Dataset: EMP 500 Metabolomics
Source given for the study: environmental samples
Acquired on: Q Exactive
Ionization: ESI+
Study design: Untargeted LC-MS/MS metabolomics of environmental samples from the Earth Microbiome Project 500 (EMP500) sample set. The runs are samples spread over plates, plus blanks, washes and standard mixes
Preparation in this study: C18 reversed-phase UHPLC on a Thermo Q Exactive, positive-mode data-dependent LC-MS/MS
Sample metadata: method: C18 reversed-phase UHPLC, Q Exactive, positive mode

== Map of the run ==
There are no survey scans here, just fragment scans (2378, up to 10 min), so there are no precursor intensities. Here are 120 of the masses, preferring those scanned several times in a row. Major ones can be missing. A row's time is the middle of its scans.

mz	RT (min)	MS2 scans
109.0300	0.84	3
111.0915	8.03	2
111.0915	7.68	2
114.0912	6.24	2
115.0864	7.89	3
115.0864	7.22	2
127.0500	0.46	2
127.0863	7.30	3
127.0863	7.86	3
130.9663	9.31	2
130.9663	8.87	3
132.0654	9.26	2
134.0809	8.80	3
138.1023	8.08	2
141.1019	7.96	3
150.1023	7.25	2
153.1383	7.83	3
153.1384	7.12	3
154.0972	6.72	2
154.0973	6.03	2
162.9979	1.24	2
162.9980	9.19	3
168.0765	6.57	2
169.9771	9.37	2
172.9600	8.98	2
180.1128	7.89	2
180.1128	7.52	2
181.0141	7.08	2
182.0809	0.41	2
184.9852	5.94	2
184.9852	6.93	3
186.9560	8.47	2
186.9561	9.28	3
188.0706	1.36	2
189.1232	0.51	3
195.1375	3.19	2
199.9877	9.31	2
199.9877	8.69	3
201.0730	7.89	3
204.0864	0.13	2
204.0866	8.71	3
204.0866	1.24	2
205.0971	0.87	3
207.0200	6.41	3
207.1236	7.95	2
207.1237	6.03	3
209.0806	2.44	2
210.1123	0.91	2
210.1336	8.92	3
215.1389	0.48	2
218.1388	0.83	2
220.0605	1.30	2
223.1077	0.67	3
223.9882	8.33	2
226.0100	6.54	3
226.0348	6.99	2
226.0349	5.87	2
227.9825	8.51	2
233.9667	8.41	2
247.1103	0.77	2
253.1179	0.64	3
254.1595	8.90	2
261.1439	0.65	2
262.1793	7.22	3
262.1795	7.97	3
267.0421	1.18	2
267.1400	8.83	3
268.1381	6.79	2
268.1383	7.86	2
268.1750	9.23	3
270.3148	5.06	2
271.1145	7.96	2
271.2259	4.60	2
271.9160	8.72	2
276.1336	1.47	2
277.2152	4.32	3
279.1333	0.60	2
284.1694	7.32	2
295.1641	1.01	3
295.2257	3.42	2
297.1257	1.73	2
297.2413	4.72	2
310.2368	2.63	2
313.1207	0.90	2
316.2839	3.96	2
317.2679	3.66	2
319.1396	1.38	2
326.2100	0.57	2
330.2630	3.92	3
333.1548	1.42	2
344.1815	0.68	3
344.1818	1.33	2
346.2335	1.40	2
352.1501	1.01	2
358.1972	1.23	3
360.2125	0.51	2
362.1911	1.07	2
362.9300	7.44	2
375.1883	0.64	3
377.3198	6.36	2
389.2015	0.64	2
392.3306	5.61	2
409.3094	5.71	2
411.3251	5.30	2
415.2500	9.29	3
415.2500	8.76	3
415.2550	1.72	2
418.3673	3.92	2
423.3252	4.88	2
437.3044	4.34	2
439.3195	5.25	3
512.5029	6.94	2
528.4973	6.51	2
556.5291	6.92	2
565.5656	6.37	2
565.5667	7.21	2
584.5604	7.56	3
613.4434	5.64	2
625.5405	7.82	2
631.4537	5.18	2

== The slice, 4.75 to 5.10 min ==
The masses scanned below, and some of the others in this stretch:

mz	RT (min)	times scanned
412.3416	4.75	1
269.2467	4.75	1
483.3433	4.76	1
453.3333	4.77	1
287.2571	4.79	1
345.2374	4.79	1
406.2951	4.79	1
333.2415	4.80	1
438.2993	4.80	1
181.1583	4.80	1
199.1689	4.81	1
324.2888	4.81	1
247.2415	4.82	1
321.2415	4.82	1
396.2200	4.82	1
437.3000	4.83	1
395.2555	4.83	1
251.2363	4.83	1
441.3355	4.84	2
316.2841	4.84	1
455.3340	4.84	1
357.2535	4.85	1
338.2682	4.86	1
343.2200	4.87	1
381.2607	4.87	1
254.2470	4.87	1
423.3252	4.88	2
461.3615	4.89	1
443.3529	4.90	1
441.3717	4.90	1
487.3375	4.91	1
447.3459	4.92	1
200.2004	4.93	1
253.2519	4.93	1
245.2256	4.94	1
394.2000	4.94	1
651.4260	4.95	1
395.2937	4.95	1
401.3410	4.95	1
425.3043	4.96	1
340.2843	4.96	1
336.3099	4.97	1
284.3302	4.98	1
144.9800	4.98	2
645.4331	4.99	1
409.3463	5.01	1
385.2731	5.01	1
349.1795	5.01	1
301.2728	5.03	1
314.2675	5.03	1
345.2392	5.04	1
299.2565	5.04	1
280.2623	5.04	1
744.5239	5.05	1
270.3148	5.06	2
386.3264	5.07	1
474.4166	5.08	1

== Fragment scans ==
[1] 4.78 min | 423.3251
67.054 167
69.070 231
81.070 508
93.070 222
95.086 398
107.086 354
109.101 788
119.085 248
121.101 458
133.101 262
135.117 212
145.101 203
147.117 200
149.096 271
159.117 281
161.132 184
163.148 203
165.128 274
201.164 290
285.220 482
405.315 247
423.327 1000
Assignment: Composition C29H43O2+; not identified further.
Annotated peaks: 67.054 C5H7+; 69.070 C5H9+; 81.070 C6H9+; 93.070 C7H9+; 95.086 C7H11+; 107.086 C8H11+; 109.101 C8H13+; 119.085 C9H11+; 121.101 C9H13+; 133.101 C10H13+; 135.117 C10H15+; 145.101 C11H13+; 147.117 C11H15+; 149.096 C10H13O+; 159.117 C12H15+; 161.132 C12H17+; 163.148 C12H19+; 165.128 C11H17O+; 201.164 C15H21+; 285.220 C20H29O+; 405.315 C29H41O+ (loss of H2O); 423.327 C29H43O2+ (precursor)

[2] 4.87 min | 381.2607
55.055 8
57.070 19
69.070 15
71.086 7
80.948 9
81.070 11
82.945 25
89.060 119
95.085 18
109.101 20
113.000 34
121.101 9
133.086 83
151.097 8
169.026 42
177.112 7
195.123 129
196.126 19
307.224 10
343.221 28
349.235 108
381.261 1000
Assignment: Likely formula C20H38O5 ([M+Na]+, ion C20H38NaO5+).
Annotated peaks: 55.055 C4H7+; 57.070 C4H9+; 69.070 C5H9+; 71.086 C5H11+; 81.070 C6H9+; 95.085 C7H11+; 109.101 C8H13+; 121.101 C9H13+; 151.097 C6H15O4+; 195.123 C8H19O5+; 307.224 C17H32NaO3+ (loss of C3H6O2); 349.235 C19H34NaO4+ (loss of CH4O); 381.261 C20H38NaO5+ (precursor)

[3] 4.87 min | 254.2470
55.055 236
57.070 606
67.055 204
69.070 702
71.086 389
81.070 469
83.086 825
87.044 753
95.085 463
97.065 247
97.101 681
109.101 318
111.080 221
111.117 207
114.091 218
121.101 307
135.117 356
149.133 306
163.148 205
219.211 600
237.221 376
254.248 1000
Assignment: Composition C16H32NO+; not identified further.
Annotated peaks: 55.055 C4H7+; 57.070 C4H9+; 67.055 C5H7+; 69.070 C5H9+; 71.086 C5H11+; 81.070 C6H9+; 83.086 C6H11+; 95.085 C7H11+; 97.065 C6H9O+; 97.101 C7H13+; 109.101 C8H13+; 111.080 C7H11O+; 111.117 C8H15+; 114.091 C6H12NO+; 121.101 C9H13+; 135.117 C10H15+; 219.211 C16H27+ (loss of H2O + NH3); 237.221 C16H29O+ (loss of NH3); 254.248 C16H32NO+ (precursor)

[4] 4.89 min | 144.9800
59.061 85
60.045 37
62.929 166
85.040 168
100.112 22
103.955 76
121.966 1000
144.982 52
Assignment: No annotation.

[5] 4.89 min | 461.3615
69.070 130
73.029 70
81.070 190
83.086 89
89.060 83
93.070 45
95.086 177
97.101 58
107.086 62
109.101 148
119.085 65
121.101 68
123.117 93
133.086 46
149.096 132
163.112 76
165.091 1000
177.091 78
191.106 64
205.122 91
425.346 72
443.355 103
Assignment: Composition C29H49O4+; not identified further.
Annotated peaks: 69.070 C5H9+; 73.029 C3H5O2+; 81.070 C6H9+; 83.086 C6H11+; 93.070 C7H9+; 95.086 C7H11+; 97.101 C7H13+; 107.086 C8H11+; 109.101 C8H13+; 119.085 C9H11+; 121.101 C9H13+; 123.117 C9H15+; 149.096 C10H13O+; 163.112 C11H15O+; 165.091 C10H13O2+; 177.091 C11H13O2+; 191.106 C12H15O2+; 205.122 C13H17O2+

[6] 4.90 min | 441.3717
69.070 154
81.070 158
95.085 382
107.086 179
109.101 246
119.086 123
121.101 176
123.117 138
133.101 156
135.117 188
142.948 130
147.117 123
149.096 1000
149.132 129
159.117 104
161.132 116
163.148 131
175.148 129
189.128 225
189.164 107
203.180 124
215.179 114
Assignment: Likely formula C30H48O2 ([M+H]+, ion C30H49O2+).
Annotated peaks: 69.070 C5H9+; 81.070 C6H9+; 95.085 C7H11+; 107.086 C8H11+; 109.101 C8H13+; 119.086 C9H11+; 121.101 C9H13+; 123.117 C9H15+; 133.101 C10H13+; 135.117 C10H15+; 147.117 C11H15+; 149.096 C10H13O+; 149.132 C11H17+; 159.117 C12H15+; 161.132 C12H17+; 163.148 C12H19+; 175.148 C13H19+; 189.128 C13H17O+; 189.164 C14H21+; 203.180 C15H23+; 215.179 C16H23+
Ranked candidates for C30H48O2 [M+H]+: allobetulone, CC1(C)CCC23CCC4(C)C(CCC5C6(C)CCC(=O)C(C)(C)C6CCC54C)C2C1OC3 0.08; Canophyllal, CC1C(=O)CCC2C1(C)CCC1C2(C)CCC2(C)C3CC(C)(C)CCC3(C=O)CCC12C 0.06; other 0.86

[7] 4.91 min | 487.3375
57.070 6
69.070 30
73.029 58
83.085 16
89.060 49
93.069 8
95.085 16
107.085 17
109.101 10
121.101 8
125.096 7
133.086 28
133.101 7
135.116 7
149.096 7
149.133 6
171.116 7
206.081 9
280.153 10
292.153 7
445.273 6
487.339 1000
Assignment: Tentative formulas, best first: C25H47N2O7+ 0.22. Low-mass fragments fit 171.116 C13H15+, 149.133 C11H17+, 149.096 C10H13O+, 135.116 C10H15+, 133.101 C10H13+, 121.101 C9H13+, 109.101 C8H13+, 107.085 C8H11+, 95.085 C7H11+, 93.069 C7H9+, 89.060 C4H9O2+, 83.085 C6H11+, 73.029 C3H5O2+, 69.070 C5H9+, 57.070 C4H9+.

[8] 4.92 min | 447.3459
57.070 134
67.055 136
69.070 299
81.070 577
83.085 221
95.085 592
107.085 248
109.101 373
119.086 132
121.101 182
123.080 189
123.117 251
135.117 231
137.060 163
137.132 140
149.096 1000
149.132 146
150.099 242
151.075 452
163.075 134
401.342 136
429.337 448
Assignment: Ion formula probably C28H47O4+. This ion alone may not settle the call.
Annotated peaks: 57.070 C4H9+; 67.055 C5H7+; 69.070 C5H9+; 81.070 C6H9+; 83.085 C6H11+; 95.085 C7H11+; 107.085 C8H11+; 109.101 C8H13+; 119.086 C9H11+; 121.101 C9H13+; 123.080 C8H11O+; 123.117 C9H15+; 135.117 C10H15+; 137.060 C8H9O2+; 137.132 C10H17+; 149.096 C10H13O+; 149.132 C11H17+; 151.075 C9H11O2+; 163.075 C10H11O2+; 401.342 C27H45O2+ (loss of CH2O2); 429.337 C28H45O3+ (loss of H2O)

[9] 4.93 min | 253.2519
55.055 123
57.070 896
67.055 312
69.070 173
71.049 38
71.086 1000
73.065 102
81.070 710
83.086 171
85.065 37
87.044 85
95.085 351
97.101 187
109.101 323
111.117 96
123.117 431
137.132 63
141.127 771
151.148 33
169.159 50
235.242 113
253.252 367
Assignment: Composition C17H33O+; not identified further. Likely class: Fatty Acyls.
Annotated peaks: 55.055 C4H7+; 57.070 C4H9+; 67.055 C5H7+; 69.070 C5H9+; 71.086 C5H11+; 73.065 C4H9O+; 81.070 C6H9+; 83.086 C6H11+; 95.085 C7H11+; 97.101 C7H13+; 109.101 C8H13+; 111.117 C8H15+; 123.117 C9H15+; 137.132 C10H17+; 141.127 C9H17O+; 169.159 C11H21O+ (loss of C6H12); 235.242 C17H31+ (loss of H2O); 253.252 C17H33O+ (precursor)

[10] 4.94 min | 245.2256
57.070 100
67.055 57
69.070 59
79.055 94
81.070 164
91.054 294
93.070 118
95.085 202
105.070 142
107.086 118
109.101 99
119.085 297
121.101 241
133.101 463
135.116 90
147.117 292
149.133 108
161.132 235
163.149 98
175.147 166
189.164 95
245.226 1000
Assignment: Composition C18H29+; not identified further.
Annotated peaks: 57.070 C4H9+; 67.055 C5H7+; 69.070 C5H9+; 79.055 C6H7+; 81.070 C6H9+; 91.054 C7H7+; 93.070 C7H9+; 95.085 C7H11+; 105.070 C8H9+; 107.086 C8H11+; 109.101 C8H13+; 119.085 C9H11+; 121.101 C9H13+; 133.101 C10H13+; 135.116 C10H15+; 147.117 C11H15+ (loss of C7H14); 149.133 C11H17+ (loss of C7H12); 161.132 C12H17+ (loss of C6H12); 163.149 C12H19+ (loss of C6H10); 175.147 C13H19+ (loss of C5H10); 189.164 C14H21+ (loss of C4H8); 245.226 C18H29+ (precursor)

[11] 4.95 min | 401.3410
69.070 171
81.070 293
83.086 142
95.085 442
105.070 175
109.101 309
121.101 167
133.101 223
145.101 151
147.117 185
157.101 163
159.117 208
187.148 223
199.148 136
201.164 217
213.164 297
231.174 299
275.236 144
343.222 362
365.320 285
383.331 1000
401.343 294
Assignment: Composition C27H45O2+; not identified further.
Annotated peaks: 69.070 C5H9+; 81.070 C6H9+; 83.086 C6H11+; 95.085 C7H11+; 105.070 C8H9+; 109.101 C8H13+; 121.101 C9H13+; 133.101 C10H13+; 145.101 C11H13+; 147.117 C11H15+; 157.101 C12H13+; 159.117 C12H15+; 187.148 C14H19+; 199.148 C15H19+; 201.164 C15H21+; 213.164 C16H21+; 231.174 C16H23O+; 275.236 C19H31O+; 365.320 C27H41+ (loss of 2 H2O); 383.331 C27H43O+ (loss of H2O); 401.343 C27H45O2+ (precursor)

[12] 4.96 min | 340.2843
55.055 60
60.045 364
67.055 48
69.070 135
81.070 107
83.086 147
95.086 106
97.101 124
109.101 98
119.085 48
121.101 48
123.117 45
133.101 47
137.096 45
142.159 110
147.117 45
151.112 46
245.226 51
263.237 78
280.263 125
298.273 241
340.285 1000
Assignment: Likely formula C20H37NO3 ([M+H]+, ion C20H38NO3+).
Annotated peaks: 55.055 C4H7+; 60.045 C2H6NO+; 67.055 C5H7+; 69.070 C5H9+; 81.070 C6H9+; 83.086 C6H11+; 95.086 C7H11+; 97.101 C7H13+; 109.101 C8H13+; 119.085 C9H11+; 121.101 C9H13+; 123.117 C9H15+; 133.101 C10H13+; 137.096 C9H13O+; 142.159 C9H20N+; 147.117 C11H15+; 151.112 C10H15O+; 245.226 C18H29+; 263.237 C18H31O+ (loss of C2H7NO2); 280.263 C18H34NO+ (loss of C2H4O2); 298.273 C18H36NO2+ (loss of C2H2O); 340.285 C20H38NO3+ (precursor)

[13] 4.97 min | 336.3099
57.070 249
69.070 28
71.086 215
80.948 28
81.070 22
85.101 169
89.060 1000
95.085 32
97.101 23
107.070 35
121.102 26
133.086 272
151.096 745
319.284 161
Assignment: Likely Triethylene Glycol Monododecyl Ether, CCCCCCCCCCCCOCCOCCOCCO or a close isomer (C18H38O4, [M+NH4]+). Likely class: Organooxygen compounds.
Annotated peaks: 57.070 C4H9+; 71.086 C5H11+; 85.101 C6H13+; 151.096 C6H15O4+; 319.284 C18H39O4+ (loss of NH3)

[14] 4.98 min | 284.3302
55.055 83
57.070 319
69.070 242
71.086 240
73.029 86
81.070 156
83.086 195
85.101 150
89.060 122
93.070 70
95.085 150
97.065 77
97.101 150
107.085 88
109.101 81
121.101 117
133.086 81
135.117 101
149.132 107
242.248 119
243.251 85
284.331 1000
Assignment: Ion formula probably C19H42N+. This scan alone may not settle the call.

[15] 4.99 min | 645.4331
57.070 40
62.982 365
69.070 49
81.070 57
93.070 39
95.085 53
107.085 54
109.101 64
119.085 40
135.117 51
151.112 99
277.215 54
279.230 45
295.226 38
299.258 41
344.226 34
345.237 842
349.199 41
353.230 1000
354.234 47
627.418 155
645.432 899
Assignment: Ion formula probably C36H62NaO8+. This scan alone may not settle the call.

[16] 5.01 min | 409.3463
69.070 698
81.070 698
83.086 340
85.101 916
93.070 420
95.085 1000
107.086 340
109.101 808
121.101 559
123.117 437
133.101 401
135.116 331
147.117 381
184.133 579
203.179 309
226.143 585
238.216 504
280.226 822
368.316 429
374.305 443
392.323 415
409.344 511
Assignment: Ion formula probably C29H45O+.
Annotated peaks: 69.070 C5H9+; 81.070 C6H9+; 83.086 C6H11+; 85.101 C6H13+; 93.070 C7H9+; 95.085 C7H11+; 107.086 C8H11+; 109.101 C8H13+; 121.101 C9H13+; 123.117 C9H15+; 133.101 C10H13+; 135.116 C10H15+; 147.117 C11H15+; 203.179 C15H23+; 409.344 C29H45O+ (precursor)

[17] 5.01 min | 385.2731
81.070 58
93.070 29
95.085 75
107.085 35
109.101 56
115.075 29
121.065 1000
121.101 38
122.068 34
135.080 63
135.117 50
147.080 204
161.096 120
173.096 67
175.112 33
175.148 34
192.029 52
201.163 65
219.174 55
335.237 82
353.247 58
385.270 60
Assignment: Tentatively methyl-3-oxochola-1,4-dien-24-oate, COC(=O)CCC(C)C1CCC2C3CCC4=CC(=O)C=CC4(C)C3CCC12C (C25H36O3, [M+H]+).
Annotated peaks: 81.070 C6H9+; 95.085 C7H11+; 109.101 C8H13+; 121.065 C8H9O+; 135.080 C9H11O+; 135.117 C10H15+; 147.080 C10H11O+; 161.096 C11H13O+; 173.096 C12H13O+; 201.163 C15H21+; 219.174 C15H23O+; 335.237 C24H31O+; 353.247 C24H33O2+ (loss of CH4O); 385.270 C25H37O3+ (precursor)
Ranked candidates for C25H36O3 [M+H]+: methyl-3-oxochola-1,4-dien-24-oate, COC(=O)CCC(C)C1CCC2C3CCC4=CC(=O)C=CC4(C)C3CCC12C 0.58; other 0.42

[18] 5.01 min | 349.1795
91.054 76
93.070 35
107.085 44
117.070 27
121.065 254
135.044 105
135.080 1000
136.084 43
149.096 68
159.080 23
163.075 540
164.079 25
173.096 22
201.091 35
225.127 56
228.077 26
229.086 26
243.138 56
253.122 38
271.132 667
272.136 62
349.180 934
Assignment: Likely formula C23H24O3 ([M+H]+, ion C23H25O3+).
Annotated peaks: 91.054 C7H7+; 107.085 C8H11+; 121.065 C8H9O+; 135.044 C8H7O2+; 135.080 C9H11O+; 149.096 C10H13O+; 163.075 C10H11O2+; 225.127 C16H17O+; 243.138 C16H19O2+; 271.132 C17H19O3+ (loss of C6H6); 349.180 C23H25O3+ (precursor)

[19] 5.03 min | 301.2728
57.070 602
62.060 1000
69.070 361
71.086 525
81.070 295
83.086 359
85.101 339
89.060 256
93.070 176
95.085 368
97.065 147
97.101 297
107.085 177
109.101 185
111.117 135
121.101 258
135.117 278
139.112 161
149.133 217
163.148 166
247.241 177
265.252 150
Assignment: Likely formula C18H36O3 ([M+H]+, ion C18H37O3+).
Annotated peaks: 57.070 C4H9+; 69.070 C5H9+; 71.086 C5H11+; 81.070 C6H9+; 83.086 C6H11+; 85.101 C6H13+; 93.070 C7H9+; 95.085 C7H11+; 97.065 C6H9O+; 97.101 C7H13+; 107.085 C8H11+; 109.101 C8H13+; 111.117 C8H15+; 121.101 C9H13+; 135.117 C10H15+; 139.112 C9H15O+; 149.133 C11H17+; 163.148 C12H19+; 247.241 C18H31+ (loss of 3 H2O); 265.252 C18H33O+ (loss of 2 H2O)
Ranked candidates for C18H36O3 [M+H]+: 18-hydroxyoctadecanoic acid, O=C(O)CCCCCCCCCCCCCCCCCO 0.13; 10(S)-Hydroxyoctadecanoic acid, CCCCCCCCC(O)CCCCCCCCC(=O)O 0.07; other 0.80

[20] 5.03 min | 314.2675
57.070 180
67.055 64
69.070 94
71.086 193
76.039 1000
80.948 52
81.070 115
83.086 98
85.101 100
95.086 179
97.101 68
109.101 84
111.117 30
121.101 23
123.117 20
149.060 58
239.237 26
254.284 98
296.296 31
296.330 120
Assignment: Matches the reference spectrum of N-palmitoylglycine. Formula C18H35NO3, ion [M+H]+, structure CCCCCCCCCCCCCCCC(=O)NCC(=O)O. Branching and double-bond position are not determined by this spectrum.
Annotated peaks: 57.070 C4H9+; 67.055 C5H7+; 69.070 C5H9+; 71.086 C5H11+; 76.039 C2H6NO2+; 81.070 C6H9+; 83.086 C6H11+; 85.101 C6H13+; 95.086 C7H11+; 97.101 C7H13+; 109.101 C8H13+; 123.117 C9H15+

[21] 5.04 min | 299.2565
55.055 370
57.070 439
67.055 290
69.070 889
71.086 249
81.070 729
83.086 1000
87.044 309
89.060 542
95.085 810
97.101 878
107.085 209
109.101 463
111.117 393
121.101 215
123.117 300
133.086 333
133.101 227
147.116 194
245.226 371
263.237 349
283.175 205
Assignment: Composition C18H35O3+; not identified further.
Annotated peaks: 55.055 C4H7+; 57.070 C4H9+; 67.055 C5H7+; 69.070 C5H9+; 71.086 C5H11+; 81.070 C6H9+; 83.086 C6H11+; 87.044 C4H7O2+; 95.085 C7H11+; 97.101 C7H13+; 107.085 C8H11+; 109.101 C8H13+; 111.117 C8H15+; 121.101 C9H13+; 123.117 C9H15+; 133.101 C10H13+; 147.116 C11H15+; 245.226 C18H29+ (loss of 3 H2O); 263.237 C18H31O+ (loss of 2 H2O)

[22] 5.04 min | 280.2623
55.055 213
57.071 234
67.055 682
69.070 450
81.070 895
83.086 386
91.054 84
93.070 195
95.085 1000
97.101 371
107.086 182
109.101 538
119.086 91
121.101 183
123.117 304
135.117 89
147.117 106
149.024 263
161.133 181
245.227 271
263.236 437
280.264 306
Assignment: Composition C18H34NO+; not identified further.
Annotated peaks: 55.055 C4H7+; 57.071 C4H9+; 67.055 C5H7+; 69.070 C5H9+; 81.070 C6H9+; 83.086 C6H11+; 91.054 C7H7+; 93.070 C7H9+; 95.085 C7H11+; 97.101 C7H13+; 107.086 C8H11+; 109.101 C8H13+; 119.086 C9H11+; 121.101 C9H13+; 123.117 C9H15+; 135.117 C10H15+; 147.117 C11H15+; 245.227 C18H29+ (loss of H2O + NH3); 263.236 C18H31O+ (loss of NH3); 280.264 C18H34NO+ (precursor)

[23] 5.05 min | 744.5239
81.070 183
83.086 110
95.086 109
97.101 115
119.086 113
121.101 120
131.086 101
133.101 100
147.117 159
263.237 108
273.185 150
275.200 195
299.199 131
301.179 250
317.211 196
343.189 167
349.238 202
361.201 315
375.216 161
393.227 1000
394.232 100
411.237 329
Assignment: Tentative formulas, best first: C40H74NO11+ 0.44. Low-mass fragments fit 147.117 C11H15+, 133.101 C10H13+, 131.086 C10H11+, 121.101 C9H13+, 119.086 C9H11+, 97.101 C7H13+, 95.086 C7H11+, 83.086 C6H11+, 81.070 C6H9+.

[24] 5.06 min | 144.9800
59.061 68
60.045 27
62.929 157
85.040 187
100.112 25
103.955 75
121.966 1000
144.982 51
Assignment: Reads as inorganic or metal-containing ion. This scan alone may not settle the call.

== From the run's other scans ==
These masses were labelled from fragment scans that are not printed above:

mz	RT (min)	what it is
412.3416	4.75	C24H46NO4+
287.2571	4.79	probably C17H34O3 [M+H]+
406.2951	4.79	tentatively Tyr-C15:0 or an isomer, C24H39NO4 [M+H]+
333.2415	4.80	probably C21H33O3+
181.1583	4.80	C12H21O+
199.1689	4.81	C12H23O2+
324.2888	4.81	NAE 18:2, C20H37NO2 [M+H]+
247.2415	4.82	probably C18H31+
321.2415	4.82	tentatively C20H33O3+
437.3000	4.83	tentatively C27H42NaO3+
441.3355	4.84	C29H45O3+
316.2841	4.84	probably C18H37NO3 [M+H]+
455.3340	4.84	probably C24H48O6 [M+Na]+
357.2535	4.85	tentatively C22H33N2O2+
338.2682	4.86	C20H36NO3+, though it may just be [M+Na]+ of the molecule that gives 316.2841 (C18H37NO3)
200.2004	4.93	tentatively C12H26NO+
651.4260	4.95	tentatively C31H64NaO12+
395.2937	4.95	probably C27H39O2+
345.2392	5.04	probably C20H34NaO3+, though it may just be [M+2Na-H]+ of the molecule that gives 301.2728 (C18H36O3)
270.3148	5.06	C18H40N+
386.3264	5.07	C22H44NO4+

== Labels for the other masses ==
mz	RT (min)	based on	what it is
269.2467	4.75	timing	probably [M+H-H2O]+ of the molecule that gives 287.2571 (C17H34O3)
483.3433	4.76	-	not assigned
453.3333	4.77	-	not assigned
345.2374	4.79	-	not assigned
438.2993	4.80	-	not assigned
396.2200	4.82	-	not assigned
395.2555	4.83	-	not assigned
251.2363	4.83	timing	probably [M+H-2H2O]+ of the molecule that gives 287.2571 (C17H34O3)
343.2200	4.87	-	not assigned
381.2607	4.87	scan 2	probably C20H38O5 [M+Na]+
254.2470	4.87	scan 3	C16H32NO+
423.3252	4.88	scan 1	C29H43O2+
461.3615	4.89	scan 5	C29H49O4+
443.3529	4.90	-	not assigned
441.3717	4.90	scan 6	probably C30H48O2 [M+H]+
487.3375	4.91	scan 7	not assigned
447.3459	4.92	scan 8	tentatively C28H47O4+
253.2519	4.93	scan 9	C17H33O+
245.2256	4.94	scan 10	C18H29+
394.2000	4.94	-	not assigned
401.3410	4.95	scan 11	C27H45O2+
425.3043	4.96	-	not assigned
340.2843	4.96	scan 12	probably C20H37NO3 [M+H]+
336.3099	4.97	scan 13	likely Triethylene Glycol Monododecyl Ether or an isomer, C18H38O4 [M+NH4]+, usually a lab contaminant
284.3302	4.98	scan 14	tentatively C19H42N+
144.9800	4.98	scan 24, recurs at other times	probably an inorganic or metal-containing ion (perhaps background, or a peak's tail)
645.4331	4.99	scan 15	tentatively C36H62NaO8+
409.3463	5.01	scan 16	tentatively C29H45O+
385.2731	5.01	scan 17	tentatively methyl-3-oxochola-1,4-dien-24-oate, C25H36O3 [M+H]+
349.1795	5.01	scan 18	probably C23H24O3 [M+H]+
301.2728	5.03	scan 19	probably C18H36O3 [M+H]+
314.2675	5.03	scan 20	putatively N-palmitoylglycine or an isomer, C18H35NO3 [M+H]+
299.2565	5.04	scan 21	C18H35O3+
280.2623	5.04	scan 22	C18H34NO+
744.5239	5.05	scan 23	not assigned
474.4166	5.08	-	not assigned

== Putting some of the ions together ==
- At 4.79 min, 3 masses probably come from one molecule, C17H34O3: 287.2571 [M+H]+, 269.2467 [M+H-H2O]+ and 251.2363 [M+H-2H2O]+.